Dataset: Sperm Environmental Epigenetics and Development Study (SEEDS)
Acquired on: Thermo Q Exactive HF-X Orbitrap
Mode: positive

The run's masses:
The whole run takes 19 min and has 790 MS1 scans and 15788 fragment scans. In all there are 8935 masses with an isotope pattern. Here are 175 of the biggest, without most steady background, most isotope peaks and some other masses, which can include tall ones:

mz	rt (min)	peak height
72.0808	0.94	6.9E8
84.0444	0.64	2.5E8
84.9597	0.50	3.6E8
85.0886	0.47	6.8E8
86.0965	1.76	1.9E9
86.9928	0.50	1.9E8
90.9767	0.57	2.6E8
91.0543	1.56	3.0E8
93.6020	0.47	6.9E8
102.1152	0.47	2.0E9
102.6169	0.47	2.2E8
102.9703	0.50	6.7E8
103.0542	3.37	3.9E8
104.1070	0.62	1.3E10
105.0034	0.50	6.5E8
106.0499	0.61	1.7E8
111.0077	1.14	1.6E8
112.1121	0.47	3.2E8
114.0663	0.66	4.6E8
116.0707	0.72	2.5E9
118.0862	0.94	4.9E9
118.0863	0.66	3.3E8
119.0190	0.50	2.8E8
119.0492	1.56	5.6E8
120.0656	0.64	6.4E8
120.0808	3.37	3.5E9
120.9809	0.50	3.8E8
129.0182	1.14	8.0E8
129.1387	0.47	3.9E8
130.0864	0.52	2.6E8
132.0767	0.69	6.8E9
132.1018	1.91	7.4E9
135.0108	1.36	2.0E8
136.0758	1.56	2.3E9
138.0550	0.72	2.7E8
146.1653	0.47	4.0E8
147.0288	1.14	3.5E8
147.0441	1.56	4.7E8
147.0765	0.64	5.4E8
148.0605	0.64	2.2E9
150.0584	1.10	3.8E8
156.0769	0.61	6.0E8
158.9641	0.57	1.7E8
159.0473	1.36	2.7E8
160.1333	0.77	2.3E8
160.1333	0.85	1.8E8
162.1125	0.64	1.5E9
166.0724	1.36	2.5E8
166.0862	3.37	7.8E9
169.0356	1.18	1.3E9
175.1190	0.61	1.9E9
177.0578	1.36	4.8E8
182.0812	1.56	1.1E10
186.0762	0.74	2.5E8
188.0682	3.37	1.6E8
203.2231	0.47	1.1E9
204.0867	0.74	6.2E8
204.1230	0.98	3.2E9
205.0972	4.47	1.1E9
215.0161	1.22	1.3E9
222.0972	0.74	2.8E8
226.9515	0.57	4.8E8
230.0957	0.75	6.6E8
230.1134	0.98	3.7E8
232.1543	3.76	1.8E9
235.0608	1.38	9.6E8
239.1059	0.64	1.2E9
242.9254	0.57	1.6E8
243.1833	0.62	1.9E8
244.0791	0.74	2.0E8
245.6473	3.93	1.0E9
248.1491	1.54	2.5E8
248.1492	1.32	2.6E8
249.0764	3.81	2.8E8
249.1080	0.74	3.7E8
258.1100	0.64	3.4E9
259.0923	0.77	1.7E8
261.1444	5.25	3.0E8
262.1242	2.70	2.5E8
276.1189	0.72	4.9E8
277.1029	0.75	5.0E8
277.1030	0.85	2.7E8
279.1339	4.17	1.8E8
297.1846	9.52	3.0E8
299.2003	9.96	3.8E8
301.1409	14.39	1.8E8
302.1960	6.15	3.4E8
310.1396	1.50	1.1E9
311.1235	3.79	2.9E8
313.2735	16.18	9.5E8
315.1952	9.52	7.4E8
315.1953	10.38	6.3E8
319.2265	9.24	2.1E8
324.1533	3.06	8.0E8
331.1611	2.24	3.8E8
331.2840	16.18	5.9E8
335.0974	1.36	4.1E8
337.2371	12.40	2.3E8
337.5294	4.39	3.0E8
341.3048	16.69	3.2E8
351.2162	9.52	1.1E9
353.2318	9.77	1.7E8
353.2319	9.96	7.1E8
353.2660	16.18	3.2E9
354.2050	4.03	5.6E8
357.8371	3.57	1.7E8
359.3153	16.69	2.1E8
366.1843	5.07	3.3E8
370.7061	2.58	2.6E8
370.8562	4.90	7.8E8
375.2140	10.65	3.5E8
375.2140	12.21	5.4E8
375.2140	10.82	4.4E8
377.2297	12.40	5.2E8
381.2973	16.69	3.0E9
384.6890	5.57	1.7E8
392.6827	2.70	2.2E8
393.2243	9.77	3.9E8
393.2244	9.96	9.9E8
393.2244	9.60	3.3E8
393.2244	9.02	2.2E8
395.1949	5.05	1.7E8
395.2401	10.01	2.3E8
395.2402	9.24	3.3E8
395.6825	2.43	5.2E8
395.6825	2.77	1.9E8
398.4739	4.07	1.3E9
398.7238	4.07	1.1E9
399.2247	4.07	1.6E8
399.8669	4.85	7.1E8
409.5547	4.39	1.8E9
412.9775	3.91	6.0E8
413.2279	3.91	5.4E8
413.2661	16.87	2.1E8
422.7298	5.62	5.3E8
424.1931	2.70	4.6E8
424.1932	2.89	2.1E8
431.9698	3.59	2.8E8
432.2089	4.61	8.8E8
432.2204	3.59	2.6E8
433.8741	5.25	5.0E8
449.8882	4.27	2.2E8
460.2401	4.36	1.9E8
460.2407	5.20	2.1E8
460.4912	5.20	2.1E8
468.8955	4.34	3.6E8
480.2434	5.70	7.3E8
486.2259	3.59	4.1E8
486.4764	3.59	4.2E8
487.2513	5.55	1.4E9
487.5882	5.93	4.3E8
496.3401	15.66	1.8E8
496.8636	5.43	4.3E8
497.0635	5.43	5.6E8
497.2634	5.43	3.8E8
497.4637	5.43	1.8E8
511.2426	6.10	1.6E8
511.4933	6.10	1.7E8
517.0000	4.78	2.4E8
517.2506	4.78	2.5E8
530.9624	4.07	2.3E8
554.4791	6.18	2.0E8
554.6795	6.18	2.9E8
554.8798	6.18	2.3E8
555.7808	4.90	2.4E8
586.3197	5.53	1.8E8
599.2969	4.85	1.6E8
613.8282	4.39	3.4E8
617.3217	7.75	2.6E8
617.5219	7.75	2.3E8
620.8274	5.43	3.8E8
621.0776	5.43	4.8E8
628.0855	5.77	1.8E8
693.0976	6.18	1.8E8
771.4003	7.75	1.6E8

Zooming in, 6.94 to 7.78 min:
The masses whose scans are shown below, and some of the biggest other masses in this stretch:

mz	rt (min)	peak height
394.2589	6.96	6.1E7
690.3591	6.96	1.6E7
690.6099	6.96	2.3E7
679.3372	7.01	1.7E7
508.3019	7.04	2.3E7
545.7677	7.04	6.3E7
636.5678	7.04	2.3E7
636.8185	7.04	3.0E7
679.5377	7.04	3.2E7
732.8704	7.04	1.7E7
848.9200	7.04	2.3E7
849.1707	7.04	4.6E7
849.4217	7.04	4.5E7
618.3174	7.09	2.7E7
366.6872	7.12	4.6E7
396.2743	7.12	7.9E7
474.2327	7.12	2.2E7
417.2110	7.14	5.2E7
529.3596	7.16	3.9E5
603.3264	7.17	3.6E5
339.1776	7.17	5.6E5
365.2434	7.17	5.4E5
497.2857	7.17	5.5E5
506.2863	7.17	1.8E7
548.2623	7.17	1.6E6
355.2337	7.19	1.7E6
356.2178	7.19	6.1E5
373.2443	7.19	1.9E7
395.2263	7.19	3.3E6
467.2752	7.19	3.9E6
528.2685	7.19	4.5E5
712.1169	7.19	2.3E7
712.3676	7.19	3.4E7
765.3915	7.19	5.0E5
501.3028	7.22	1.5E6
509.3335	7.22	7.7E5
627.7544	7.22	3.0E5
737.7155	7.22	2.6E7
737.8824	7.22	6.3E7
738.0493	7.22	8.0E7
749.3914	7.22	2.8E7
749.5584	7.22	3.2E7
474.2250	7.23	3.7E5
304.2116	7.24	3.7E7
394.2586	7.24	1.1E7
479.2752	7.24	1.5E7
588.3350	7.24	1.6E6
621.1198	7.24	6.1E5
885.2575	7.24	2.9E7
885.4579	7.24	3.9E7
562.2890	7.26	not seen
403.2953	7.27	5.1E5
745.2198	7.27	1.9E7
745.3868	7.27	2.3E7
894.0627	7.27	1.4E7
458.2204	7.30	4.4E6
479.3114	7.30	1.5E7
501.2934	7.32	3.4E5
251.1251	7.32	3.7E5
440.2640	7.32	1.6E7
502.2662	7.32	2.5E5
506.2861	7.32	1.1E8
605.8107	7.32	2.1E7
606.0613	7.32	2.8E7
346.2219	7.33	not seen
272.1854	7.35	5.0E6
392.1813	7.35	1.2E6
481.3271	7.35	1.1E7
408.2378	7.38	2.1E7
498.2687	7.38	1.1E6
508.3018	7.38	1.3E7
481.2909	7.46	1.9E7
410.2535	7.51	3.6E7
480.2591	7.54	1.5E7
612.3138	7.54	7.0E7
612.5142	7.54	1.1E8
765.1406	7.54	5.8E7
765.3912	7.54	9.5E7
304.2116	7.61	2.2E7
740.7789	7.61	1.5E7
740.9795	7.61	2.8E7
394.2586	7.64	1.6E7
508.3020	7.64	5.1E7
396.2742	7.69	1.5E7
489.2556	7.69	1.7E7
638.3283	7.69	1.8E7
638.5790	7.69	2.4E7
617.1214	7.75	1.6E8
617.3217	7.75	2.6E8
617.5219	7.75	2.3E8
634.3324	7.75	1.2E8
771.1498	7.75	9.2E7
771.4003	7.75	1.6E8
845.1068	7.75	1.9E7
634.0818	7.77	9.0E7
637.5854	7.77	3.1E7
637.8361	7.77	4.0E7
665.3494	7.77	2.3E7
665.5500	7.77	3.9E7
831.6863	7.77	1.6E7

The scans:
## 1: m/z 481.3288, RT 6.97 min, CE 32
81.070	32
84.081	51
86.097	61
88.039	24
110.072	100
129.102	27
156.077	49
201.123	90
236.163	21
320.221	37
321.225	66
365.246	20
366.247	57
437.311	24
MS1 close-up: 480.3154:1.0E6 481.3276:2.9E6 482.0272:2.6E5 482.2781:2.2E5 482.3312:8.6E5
Tentative composition C26H45N2O6+. This scan alone may not settle the call.
Peak assignments:
- 81.070 C6H9+
- 84.081 C5H10N+
- 86.097 C5H12N+
- 88.039 C3H6NO2+
- 129.102 C6H13N2O+
- 201.123 C9H17N2O3+
- 320.221 C19H30NO3+

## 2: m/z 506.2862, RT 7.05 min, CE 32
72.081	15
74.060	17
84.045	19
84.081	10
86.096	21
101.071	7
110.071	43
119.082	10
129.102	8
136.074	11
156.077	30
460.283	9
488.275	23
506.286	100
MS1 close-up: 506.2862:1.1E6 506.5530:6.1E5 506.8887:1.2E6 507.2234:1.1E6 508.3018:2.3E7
Likely formula C26H39N3O7 ([M+H]+, ion C26H40N3O7+). This scan alone may not settle the call. The spectrum may be mixed.
Peak assignments:
- 72.081 C4H10N+
- 74.060 C3H8NO+
- 84.045 C4H6NO+
- 84.081 C5H10N+
- 86.096 C5H12N+
- 101.071 C4H9N2O+
- 110.071 C5H8N3+
- 119.082 C4H11N2O2+
- 129.102 C6H13N2O+
- 156.077 C6H10N3O2+
- 488.275 C26H38N3O6+ loss of H2O
- 506.286 C26H40N3O7+ precursor

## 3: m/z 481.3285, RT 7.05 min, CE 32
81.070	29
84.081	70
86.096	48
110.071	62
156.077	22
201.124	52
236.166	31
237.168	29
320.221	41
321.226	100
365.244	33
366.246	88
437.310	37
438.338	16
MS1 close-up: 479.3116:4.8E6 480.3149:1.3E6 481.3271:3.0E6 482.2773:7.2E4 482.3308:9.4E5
Tentative composition C26H45N2O6+. This scan alone may not settle the call.

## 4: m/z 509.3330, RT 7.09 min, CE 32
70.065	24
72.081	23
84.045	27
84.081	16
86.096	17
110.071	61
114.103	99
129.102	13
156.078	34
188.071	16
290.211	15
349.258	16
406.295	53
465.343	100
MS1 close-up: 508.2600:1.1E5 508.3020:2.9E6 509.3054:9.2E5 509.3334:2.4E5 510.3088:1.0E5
Mass differences fit CO2 to 465.343. Low-mass fragments fit 114.103 C5H12N3+, 110.071 C5H8N3+, 86.096 C5H12N+, 84.081 C5H10N+, 84.045 C4H6NO+, 72.081 C4H10N+, 70.065 C4H8N+. Formula candidates: C26H45N4O6+, score 0.43. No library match. The spectrum may be mixed.

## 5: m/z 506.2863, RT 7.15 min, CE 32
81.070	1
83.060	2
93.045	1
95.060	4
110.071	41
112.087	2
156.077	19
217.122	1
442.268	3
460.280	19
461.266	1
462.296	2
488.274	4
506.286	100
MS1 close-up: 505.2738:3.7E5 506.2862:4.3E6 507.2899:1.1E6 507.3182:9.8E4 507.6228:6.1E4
Likely formula C26H39N3O7 ([M+H]+, ion C26H40N3O7+).
Peak assignments:
- 83.060 C4H7N2+
- 95.060 C5H7N2+
- 110.071 C5H8N3+
- 112.087 C5H10N3+
- 156.077 C6H10N3O2+
- 460.280 C25H38N3O5+ loss of CH2O2
- 462.296 C25H40N3O5+ loss of CO2
- 506.286 C26H40N3O7+ precursor

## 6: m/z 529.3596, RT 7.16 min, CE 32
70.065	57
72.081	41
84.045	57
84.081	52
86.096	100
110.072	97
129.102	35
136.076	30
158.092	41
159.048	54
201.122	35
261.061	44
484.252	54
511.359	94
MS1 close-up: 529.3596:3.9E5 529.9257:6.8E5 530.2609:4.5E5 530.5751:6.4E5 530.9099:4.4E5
Tentative composition C26H49N4O7+. The spectrum may be mixed.
Peak assignments:
- 70.065 C4H8N+
- 72.081 C4H10N+
- 84.045 C4H6NO+
- 84.081 C5H10N+
- 86.096 C5H12N+
- 110.072 C5H8N3+
- 129.102 C6H13N2O+
- 136.076 C8H10NO+
- 158.092 C6H12N3O2+

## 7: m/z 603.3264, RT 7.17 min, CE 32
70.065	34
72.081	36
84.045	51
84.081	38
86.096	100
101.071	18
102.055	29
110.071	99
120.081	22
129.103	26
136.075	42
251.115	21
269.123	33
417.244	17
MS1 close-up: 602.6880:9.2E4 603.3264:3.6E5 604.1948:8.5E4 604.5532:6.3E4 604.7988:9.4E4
Formula candidates: C26H48N6O8P+, score 0.52. The first would be C26H47N6O8P as [M+H]+. If C26H48N6O8P+: assigned product ions: 251.115 C9H20N2O4P+, 129.103 C6H13N2O+, 120.081 C8H10N+, 110.071 C5H8N3+, 102.055 C4H8NO2+, 101.071 C4H9N2O+, 86.096 C5H12N+, 84.081 C5H10N+, 84.045 C4H6NO+, 72.081 C4H10N+, 70.065 C4H8N+. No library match.

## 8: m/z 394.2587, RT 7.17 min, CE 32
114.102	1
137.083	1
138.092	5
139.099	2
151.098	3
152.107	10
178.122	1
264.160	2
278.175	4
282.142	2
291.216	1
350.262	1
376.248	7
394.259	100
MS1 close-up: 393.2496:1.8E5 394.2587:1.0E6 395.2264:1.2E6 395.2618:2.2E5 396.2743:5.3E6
Tentative composition C22H36NO5+. This scan alone may not settle the call.
Peak assignments:
- 137.083 C8H11NO+•
- 138.092 C8H12NO+
- 151.098 C9H13NO+•
- 152.107 C9H14NO+
- 178.122 C11H16NO+
- 264.160 C15H22NO3+
- 278.175 C16H24NO3+
- 291.216 C15H31O5+
- 376.248 C22H34NO4+ loss of H2O
- 394.259 C22H36NO5+ precursor

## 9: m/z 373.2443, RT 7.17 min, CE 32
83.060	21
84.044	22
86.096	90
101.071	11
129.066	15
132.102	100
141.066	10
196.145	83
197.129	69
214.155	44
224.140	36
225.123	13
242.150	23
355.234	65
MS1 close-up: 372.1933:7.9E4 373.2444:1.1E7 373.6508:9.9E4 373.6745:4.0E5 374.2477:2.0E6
Composition C17H33N4O5+; not identified further.
Peak assignments:
- 83.060 C4H7N2+
- 84.044 C4H6NO+
- 86.096 C5H12N+
- 101.071 C4H9N2O+
- 129.066 C5H9N2O2+
- 132.102 C6H14NO2+
- 141.066 C6H9N2O2+
- 196.145 C10H18N3O+
- 197.129 C10H17N2O2+
- 214.155 C10H20N3O2+
- 224.140 C11H18N3O2+
- 225.123 C11H17N2O3+
- 242.150 C11H20N3O3+
- 355.234 C17H31N4O4+ loss of H2O

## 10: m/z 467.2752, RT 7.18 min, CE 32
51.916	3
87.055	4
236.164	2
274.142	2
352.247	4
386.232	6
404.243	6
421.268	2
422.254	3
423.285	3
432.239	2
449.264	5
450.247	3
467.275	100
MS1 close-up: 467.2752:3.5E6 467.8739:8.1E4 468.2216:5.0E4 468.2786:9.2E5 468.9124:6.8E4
Tentative composition C24H39N2O7+.
Peak assignments:
- 87.055 C3H7N2O+
- 236.164 C14H22NO2+
- 386.232 C23H32NO4+
- 404.243 C23H34NO5+ loss of CH5NO2
- 422.254 C23H36NO6+ loss of CH3NO
- 423.285 C23H39N2O5+ loss of CO2
- 432.239 C24H34NO6+ loss of H2O + NH3
- 449.264 C24H37N2O6+ loss of H2O
- 467.275 C24H39N2O7+ precursor

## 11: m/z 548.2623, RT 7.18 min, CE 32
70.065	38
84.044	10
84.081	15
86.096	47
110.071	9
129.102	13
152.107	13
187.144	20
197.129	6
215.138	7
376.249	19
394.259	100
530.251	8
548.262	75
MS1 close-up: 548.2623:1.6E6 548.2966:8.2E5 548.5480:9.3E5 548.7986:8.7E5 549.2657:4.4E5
Low-mass fragments fit 152.107 C9H14NO+, 129.102 C6H13N2O+, 110.071 C5H8N3+, 86.096 C5H12N+, 84.081 C5H10N+, 84.044 C4H6NO+, 70.065 C4H8N+. No confident formula. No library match. The spectrum may be mixed.

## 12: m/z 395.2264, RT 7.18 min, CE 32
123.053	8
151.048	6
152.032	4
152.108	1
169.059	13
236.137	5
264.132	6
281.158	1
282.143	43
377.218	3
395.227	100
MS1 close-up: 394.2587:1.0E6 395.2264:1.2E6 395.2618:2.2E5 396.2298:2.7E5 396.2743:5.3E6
Comes out with scan 9, and the two masses fit one molecule, C17H32N4O5, as [M+H]+ there and [M+Na]+ here. So this ion is probably C17H32N4NaO5+.
Peak assignments:
- 123.053 C4H8N2NaO+
- 151.048 C5H8N2NaO2+
- 152.032 C5H7NNaO3+
- 169.059 C5H10N2NaO3+
- 236.137 C10H19N3NaO2+
- 264.132 C11H19N3NaO3+
- 282.143 C11H21N3NaO4+
- 395.227 C17H32N4NaO5+ precursor

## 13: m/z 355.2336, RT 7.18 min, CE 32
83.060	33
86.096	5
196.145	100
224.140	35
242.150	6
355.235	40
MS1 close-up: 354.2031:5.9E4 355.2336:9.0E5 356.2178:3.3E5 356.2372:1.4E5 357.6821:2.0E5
Elutes with scan 9, and the two masses fit one molecule, C17H32N4O5, as [M+H]+ there and [M+H-H2O]+ here. That would make the ion C17H31N4O4+.
Peak assignments:
- 83.060 C4H7N2+
- 86.096 C5H12N+
- 196.145 C10H18N3O+
- 224.140 C11H18N3O2+
- 242.150 C11H20N3O3+
- 355.235 C17H31N4O4+ precursor

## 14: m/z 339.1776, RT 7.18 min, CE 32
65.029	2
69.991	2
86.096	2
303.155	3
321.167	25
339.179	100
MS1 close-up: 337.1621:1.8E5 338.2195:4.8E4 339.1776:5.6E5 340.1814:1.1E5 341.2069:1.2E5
Tentative composition C16H28NaO6+.
Peak assignments:
- 321.167 C16H26NaO5+ loss of H2O
- 339.179 C16H28NaO6+ precursor

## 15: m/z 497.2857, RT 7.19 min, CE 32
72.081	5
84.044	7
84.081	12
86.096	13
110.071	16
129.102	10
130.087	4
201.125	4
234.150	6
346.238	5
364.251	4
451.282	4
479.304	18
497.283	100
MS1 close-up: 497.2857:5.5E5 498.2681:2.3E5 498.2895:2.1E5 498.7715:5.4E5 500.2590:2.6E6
Mass differences fit CH2O2 to 451.282. Low-mass fragments fit 130.087 C6H12NO2+, 110.071 C5H8N3+, 86.096 C5H12N+, 84.081 C5H10N+, 84.044 C4H6NO+, 72.081 C4H10N+. No confident formula. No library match.

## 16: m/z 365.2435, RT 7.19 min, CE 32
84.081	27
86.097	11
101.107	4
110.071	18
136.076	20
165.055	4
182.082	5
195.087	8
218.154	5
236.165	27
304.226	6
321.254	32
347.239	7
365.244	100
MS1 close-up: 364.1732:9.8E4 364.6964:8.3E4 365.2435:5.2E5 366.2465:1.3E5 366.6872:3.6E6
Tentative composition C20H33N2O4+.
Peak assignments:
- 84.081 C5H10N+
- 86.097 C5H12N+
- 101.107 C5H13N2+
- 136.076 C8H10NO+
- 165.055 C9H9O3+
- 182.082 C9H12NO3+
- 218.154 C14H20NO+
- 236.165 C14H22NO2+
- 304.226 C19H30NO2+ loss of CH3NO2
- 321.254 C19H33N2O2+ loss of CO2
- 365.244 C20H33N2O4+ precursor

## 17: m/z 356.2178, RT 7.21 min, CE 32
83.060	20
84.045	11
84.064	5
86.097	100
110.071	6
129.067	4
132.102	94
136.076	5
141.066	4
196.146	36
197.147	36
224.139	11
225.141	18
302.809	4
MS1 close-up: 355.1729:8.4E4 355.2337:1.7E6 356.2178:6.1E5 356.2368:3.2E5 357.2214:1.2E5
Elutes with scan 9, and the two masses fit one molecule, C17H32N4O5, as [M+H]+ there and [M+H-NH3]+ here. That would make the ion C17H30N3O5+.
Peak assignments:
- 83.060 C4H7N2+
- 84.045 C4H6NO+
- 86.097 C5H12N+
- 110.071 C5H8N3+
- 132.102 C6H14NO2+
- 136.076 C8H10NO+
- 224.139 C11H18N3O2+

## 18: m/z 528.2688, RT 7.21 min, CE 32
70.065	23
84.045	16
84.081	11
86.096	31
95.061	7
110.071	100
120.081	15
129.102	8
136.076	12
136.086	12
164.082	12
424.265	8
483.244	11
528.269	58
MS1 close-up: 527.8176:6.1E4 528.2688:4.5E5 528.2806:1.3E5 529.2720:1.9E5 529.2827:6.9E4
Likely formula C26H39N3O7 ([M+Na]+, ion C26H39N3NaO7+). Another ion of the same compound would help confirm this.
Peak assignments:
- 70.065 C4H8N+
- 84.045 C4H6NO+
- 84.081 C5H10N+
- 86.096 C5H12N+
- 95.061 C5H7N2+
- 110.071 C5H8N3+
- 120.081 C8H10N+
- 129.102 C6H13N2O+
- 136.076 C8H10NO+
- 164.082 C8H10N3O+
- 528.269 C26H39N3NaO7+ precursor

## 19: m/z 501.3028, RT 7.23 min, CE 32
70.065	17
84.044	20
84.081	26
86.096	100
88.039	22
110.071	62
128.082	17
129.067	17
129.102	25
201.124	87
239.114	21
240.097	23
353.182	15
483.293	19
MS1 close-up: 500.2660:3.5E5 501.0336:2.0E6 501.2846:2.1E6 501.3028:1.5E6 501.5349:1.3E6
Likely formula C22H40N6O7 ([M+H]+, ion C22H41N6O7+).
Peak assignments:
- 70.065 C4H8N+
- 84.044 C4H6NO+
- 84.081 C5H10N+
- 86.096 C5H12N+
- 88.039 C3H6NO2+
- 110.071 C5H8N3+
- 128.082 C5H10N3O+
- 129.102 C6H13N2O+
- 201.124 C9H17N2O3+
- 239.114 C10H15N4O3+
- 240.097 C10H14N3O4+
- 353.182 C16H25N4O5+
- 483.293 C22H39N6O6+ loss of H2O

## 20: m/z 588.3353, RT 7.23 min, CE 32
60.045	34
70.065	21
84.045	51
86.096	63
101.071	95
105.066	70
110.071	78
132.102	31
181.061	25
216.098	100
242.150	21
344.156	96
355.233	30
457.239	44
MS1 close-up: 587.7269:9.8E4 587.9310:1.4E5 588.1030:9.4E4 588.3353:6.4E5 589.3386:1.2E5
Likely formula C25H45N7O9 ([M+H]+, ion C25H46N7O9+).
Peak assignments:
- 60.045 C2H6NO+
- 70.065 C4H8N+
- 84.045 C4H6NO+
- 86.096 C5H12N+
- 101.071 C4H9N2O+
- 105.066 C3H9N2O2+
- 110.071 C5H8N3+
- 132.102 C6H14NO2+
- 181.061 C8H9N2O3+
- 216.098 C8H14N3O4+
- 242.150 C11H20N3O3+
- 344.156 C13H22N5O6+
- 457.239 C19H33N6O7+

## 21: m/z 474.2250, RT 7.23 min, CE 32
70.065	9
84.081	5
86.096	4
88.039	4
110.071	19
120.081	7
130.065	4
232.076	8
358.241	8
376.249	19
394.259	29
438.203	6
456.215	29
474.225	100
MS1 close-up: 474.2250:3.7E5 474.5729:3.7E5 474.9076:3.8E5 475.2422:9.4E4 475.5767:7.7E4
Composition C24H37KNO6+; not identified further. Another ion of the same compound would help confirm this.
Peak assignments:
- 70.065 C4H8N+
- 84.081 C5H10N+
- 86.096 C5H12N+
- 88.039 C3H6NO2+
- 120.081 C8H10N+
- 130.065 C9H8N+
- 232.076 C16H10NO+
- 376.249 C22H34NO4+ loss of C2H3KO2
- 394.259 C22H36NO5+ loss of C2HKO
- 438.203 C24H33KNO4+ loss of 2 H2O
- 456.215 C24H35KNO5+ loss of H2O
- 474.225 C24H37KNO6+ precursor

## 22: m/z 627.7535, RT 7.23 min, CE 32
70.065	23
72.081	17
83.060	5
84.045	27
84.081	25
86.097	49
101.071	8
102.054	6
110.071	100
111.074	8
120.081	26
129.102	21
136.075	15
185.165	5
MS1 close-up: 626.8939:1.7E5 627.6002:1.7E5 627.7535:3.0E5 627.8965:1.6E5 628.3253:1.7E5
Low-mass fragments fit 136.075 C8H10NO+, 129.102 C6H13N2O+, 120.081 C8H10N+, 110.071 C5H8N3+, 101.071 C4H9N2O+, 86.097 C5H12N+, 84.081 C5H10N+, 84.045 C4H6NO+, 83.060 C4H7N2+, 72.081 C4H10N+, 70.065 C4H8N+. No confident formula. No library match. The spectrum may be mixed.

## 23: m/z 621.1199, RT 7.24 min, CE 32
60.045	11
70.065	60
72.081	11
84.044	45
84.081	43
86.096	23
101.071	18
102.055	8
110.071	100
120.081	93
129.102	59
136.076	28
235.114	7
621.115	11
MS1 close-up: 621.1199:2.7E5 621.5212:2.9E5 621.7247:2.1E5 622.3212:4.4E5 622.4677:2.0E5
Low-mass fragments fit 136.076 C8H10NO+, 129.102 C6H13N2O+, 120.081 C8H10N+, 110.071 C5H8N3+, 102.055 C4H8NO2+, 101.071 C4H9N2O+, 86.096 C5H12N+, 84.081 C5H10N+, 84.044 C4H6NO+, 72.081 C4H10N+, 70.065 C4H8N+, 60.045 C2H6NO+. No confident formula. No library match. The spectrum may be mixed.

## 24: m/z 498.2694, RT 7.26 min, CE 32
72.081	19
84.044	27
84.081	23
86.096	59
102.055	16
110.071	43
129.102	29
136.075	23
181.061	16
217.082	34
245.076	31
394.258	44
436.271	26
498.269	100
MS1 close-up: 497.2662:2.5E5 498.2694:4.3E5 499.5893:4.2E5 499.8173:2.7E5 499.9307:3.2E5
Low-mass fragments fit 136.075 C8H10NO+, 129.102 C6H13N2O+, 110.071 C5H8N3+, 102.055 C4H8NO2+, 86.096 C5H12N+, 84.081 C5H10N+, 84.044 C4H6NO+, 72.081 C4H10N+. No confident formula. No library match.

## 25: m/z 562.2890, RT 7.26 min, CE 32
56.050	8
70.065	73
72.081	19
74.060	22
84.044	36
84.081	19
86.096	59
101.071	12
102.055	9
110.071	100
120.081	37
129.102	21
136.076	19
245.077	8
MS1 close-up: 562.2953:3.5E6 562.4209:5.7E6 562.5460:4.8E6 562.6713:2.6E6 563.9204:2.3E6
Low-mass fragments fit 136.076 C8H10NO+, 129.102 C6H13N2O+, 120.081 C8H10N+, 110.071 C5H8N3+, 102.055 C4H8NO2+, 101.071 C4H9N2O+, 86.096 C5H12N+, 84.081 C5H10N+, 84.044 C4H6NO+, 74.060 C3H8NO+, 72.081 C4H10N+, 70.065 C4H8N+, 56.050 C3H6N+. No confident formula. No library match.

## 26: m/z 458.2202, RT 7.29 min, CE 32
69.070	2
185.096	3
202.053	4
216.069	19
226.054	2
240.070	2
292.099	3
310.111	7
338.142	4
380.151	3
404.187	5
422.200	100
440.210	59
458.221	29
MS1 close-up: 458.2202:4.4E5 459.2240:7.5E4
Tentative composition C22H36NO7S+.
Peak assignments:
- 202.053 C8H12NO3S+
- 216.069 C9H14NO3S+
- 310.111 C15H20NO4S+
- 422.200 C22H32NO5S+ loss of 2 H2O
- 440.210 C22H34NO6S+ loss of H2O
- 458.221 C22H36NO7S+ precursor

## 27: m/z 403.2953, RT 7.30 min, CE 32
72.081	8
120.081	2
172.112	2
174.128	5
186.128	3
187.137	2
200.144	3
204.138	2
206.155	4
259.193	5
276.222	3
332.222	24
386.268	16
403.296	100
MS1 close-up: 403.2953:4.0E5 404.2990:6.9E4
Composition C24H39N2O3+; not identified further.
Peak assignments:
- 72.081 C4H10N+
- 120.081 C8H10N+
- 172.112 C12H14N+
- 174.128 C12H16N+
- 186.128 C13H16N+
- 200.144 C14H18N+
- 204.138 C13H18NO+
- 259.193 C17H25NO+•
- 332.222 C20H30NO3+ loss of C4H9N
- 386.268 C24H36NO3+ loss of NH3
- 403.296 C24H39N2O3+ precursor

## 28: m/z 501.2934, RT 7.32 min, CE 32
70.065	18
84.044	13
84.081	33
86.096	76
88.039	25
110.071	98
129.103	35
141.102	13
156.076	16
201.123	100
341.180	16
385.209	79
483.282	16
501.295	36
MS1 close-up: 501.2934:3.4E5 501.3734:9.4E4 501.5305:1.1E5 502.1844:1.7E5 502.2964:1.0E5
Composition C26H42N2NaO6+; not identified further. Another ion of the same compound would help confirm this.
Peak assignments:
- 70.065 C4H8N+
- 84.044 C4H6NO+
- 84.081 C5H10N+
- 86.096 C5H12N+
- 88.039 C3H6NO2+
- 129.103 C6H13N2O+
- 141.102 C7H13N2O+
- 201.123 C9H17N2O3+
- 483.282 C26H40N2NaO5+ loss of H2O
- 501.295 C26H42N2NaO6+ precursor

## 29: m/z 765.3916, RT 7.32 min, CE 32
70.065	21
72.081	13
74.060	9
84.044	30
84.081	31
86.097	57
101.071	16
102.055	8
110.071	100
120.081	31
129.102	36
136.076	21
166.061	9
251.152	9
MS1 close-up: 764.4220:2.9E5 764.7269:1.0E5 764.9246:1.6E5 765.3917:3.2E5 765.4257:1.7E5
Low-mass fragments fit 166.061 C7H8N3O2+, 136.076 C8H10NO+, 129.102 C6H13N2O+, 120.081 C8H10N+, 110.071 C5H8N3+, 102.055 C4H8NO2+, 101.071 C4H9N2O+, 86.097 C5H12N+, 84.081 C5H10N+, 84.044 C4H6NO+, 74.060 C3H8NO+, 72.081 C4H10N+, 70.065 C4H8N+. No confident formula. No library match. The spectrum may be mixed.

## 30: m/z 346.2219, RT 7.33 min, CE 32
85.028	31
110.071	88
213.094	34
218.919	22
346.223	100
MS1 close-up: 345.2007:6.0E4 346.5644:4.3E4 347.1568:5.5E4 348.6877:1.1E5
Composition C17H32NO6+; not identified further. This scan alone may not settle the call.

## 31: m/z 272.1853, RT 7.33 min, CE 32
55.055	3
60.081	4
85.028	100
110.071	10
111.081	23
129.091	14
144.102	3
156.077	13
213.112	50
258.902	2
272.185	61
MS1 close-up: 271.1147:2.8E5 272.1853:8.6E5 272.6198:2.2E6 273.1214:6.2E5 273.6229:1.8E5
Composition C14H26NO4+; not identified further. Likely class: Fatty Acyls.
Peak assignments:
- 85.028 C4H5O2+
- 111.081 C7H11O+
- 129.091 C7H13O2+
- 213.112 C11H17O4+ loss of C3H9N
- 272.185 C14H26NO4+ precursor

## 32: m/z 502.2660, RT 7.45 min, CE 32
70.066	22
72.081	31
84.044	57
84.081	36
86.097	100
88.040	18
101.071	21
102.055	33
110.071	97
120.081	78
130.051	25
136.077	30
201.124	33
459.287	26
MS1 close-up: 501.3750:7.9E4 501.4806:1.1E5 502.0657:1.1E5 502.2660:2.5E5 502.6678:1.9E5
Low-mass fragments fit 120.081 C8H10N+, 110.071 C5H8N3+, 102.055 C4H8NO2+, 101.071 C4H9N2O+, 88.040 C3H6NO2+, 86.097 C5H12N+, 84.081 C5H10N+, 84.044 C4H6NO+, 72.081 C4H10N+, 70.066 C4H8N+. No confident formula. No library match. The spectrum may be mixed.

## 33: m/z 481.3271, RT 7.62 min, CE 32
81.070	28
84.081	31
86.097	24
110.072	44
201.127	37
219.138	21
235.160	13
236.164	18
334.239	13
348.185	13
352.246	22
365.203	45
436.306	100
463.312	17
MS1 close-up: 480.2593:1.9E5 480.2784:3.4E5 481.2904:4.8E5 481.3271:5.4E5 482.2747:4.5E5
Composition C26H45N2O6+; not identified further. This scan alone may not settle the call. The spectrum may be mixed.
Peak assignments:
- 81.070 C6H9+
- 84.081 C5H10N+
- 86.097 C5H12N+
- 201.127 C14H17O+
- 219.138 C14H19O2+
- 236.164 C14H22NO2+
- 334.239 C23H30N2+•
- 436.306 C25H42NO5+ loss of CH3NO

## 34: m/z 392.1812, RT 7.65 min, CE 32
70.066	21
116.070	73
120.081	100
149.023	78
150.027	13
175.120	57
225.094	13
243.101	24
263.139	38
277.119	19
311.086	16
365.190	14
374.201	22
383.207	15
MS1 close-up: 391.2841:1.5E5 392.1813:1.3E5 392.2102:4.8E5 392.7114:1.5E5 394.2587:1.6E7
Tentative composition C19H26N3O6+. The spectrum may be mixed.
Peak assignments:
- 70.066 C4H8N+
- 116.070 C5H10NO2+
- 120.081 C8H10N+
- 149.023 C8H5O3+
- 243.101 C15H15O3+
- 263.139 C14H19N2O3+
- 277.119 C14H17N2O4+
Candidates for C19H25N3O6 [M+H]+, with the chance of each:
- Phe-Glu-Pro, NC(Cc1ccccc1)C(=O)NC(CCC(=O)O)C(=O)N1CCCC1C(=O)O (34%)
- Glu-Phe-Pro, NC(CCC(=O)O)C(=O)NC(Cc1ccccc1)C(=O)N1CCCC1C(=O)O (9%)
- not listed (57%)

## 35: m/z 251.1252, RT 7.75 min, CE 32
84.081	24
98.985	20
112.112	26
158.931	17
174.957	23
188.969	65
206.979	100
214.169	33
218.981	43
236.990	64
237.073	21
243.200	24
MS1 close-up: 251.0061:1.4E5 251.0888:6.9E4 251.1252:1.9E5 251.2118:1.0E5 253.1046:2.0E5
Low-mass fragments fit 112.112 C7H14N+, 84.081 C5H10N+. No confident formula. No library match. The spectrum may be mixed.

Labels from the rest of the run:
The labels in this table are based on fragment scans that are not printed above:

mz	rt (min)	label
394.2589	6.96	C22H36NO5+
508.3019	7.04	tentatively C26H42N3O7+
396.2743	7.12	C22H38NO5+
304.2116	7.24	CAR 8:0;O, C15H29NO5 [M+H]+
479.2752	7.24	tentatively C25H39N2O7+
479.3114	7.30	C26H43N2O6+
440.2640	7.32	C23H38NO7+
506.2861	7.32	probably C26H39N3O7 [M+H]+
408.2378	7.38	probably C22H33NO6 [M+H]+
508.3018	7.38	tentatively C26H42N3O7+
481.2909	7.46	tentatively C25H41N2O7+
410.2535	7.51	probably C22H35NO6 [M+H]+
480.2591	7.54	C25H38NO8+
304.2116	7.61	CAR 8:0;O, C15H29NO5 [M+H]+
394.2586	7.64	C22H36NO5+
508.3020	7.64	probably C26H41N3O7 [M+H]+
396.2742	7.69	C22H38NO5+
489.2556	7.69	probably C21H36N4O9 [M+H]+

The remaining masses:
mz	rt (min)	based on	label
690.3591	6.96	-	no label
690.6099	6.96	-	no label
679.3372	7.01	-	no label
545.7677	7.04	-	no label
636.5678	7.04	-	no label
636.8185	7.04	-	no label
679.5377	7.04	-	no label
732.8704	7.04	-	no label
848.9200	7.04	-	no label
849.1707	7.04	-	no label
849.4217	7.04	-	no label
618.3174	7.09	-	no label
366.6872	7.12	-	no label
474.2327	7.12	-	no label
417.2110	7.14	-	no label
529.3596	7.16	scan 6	tentatively C26H49N4O7+ (the spectrum may be mixed)
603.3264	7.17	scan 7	no label
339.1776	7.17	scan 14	tentatively C16H28NaO6+
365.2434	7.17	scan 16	tentatively C20H33N2O4+
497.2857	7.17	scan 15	no label
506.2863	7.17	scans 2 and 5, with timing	probably [M+H]+ of the molecule that gives 528.2685 (C26H39N3O7)
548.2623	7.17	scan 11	no label
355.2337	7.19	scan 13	tentatively C17H31N4O4+
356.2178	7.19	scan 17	tentatively C17H30N3O5+
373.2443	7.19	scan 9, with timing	probably [M+H]+ of the molecule that gives 395.2263 (C17H32N4O5)
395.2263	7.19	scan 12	probably C17H32N4O5 [M+Na]+
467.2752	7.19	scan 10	tentatively C24H39N2O7+
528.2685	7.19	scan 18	probably C26H39N3O7 [M+Na]+
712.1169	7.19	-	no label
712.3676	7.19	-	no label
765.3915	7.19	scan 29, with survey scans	probably an isotope peak of 765.0574
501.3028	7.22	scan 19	probably C22H40N6O7 [M+H]+
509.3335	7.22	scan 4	no label
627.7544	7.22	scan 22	no label
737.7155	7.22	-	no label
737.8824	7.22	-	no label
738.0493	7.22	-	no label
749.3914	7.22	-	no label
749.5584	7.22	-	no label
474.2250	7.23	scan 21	probably C24H37KNO6+
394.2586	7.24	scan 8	tentatively C22H36NO5+
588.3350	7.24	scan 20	probably C25H45N7O9 [M+H]+
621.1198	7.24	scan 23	no label
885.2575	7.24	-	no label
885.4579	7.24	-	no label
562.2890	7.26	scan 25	no label
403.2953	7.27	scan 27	C24H39N2O3+
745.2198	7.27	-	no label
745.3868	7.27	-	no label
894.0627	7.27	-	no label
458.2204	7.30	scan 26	tentatively C22H36NO7S+
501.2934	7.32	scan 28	probably C26H42N2NaO6+
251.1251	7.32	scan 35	no label
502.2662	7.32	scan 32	no label
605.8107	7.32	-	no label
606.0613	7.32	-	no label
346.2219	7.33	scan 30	probably C17H32NO6+ (not in the survey scan, so doubtful)
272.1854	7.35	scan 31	C14H26NO4+
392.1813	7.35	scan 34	tentatively C19H26N3O6+ (the spectrum may be mixed)
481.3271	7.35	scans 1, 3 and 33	tentatively C26H45N2O6+
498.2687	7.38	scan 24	no label
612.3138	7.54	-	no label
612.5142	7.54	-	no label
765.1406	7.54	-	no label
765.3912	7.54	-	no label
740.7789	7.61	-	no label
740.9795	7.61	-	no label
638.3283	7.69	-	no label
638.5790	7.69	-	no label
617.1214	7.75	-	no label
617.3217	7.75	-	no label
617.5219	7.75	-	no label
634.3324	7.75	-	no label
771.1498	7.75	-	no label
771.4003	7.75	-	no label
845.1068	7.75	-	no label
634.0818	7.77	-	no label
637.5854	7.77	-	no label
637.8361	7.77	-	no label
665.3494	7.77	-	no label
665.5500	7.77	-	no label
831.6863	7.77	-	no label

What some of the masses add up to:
- At 7.19 min, 2 masses probably come from one molecule, C17H32N4O5: 395.2263 [M+Na]+ and 373.2443 [M+H]+.
- At 7.19 min, 2 masses probably come from one molecule, C26H39N3O7: 528.2685 [M+Na]+ and 506.2863 [M+H]+.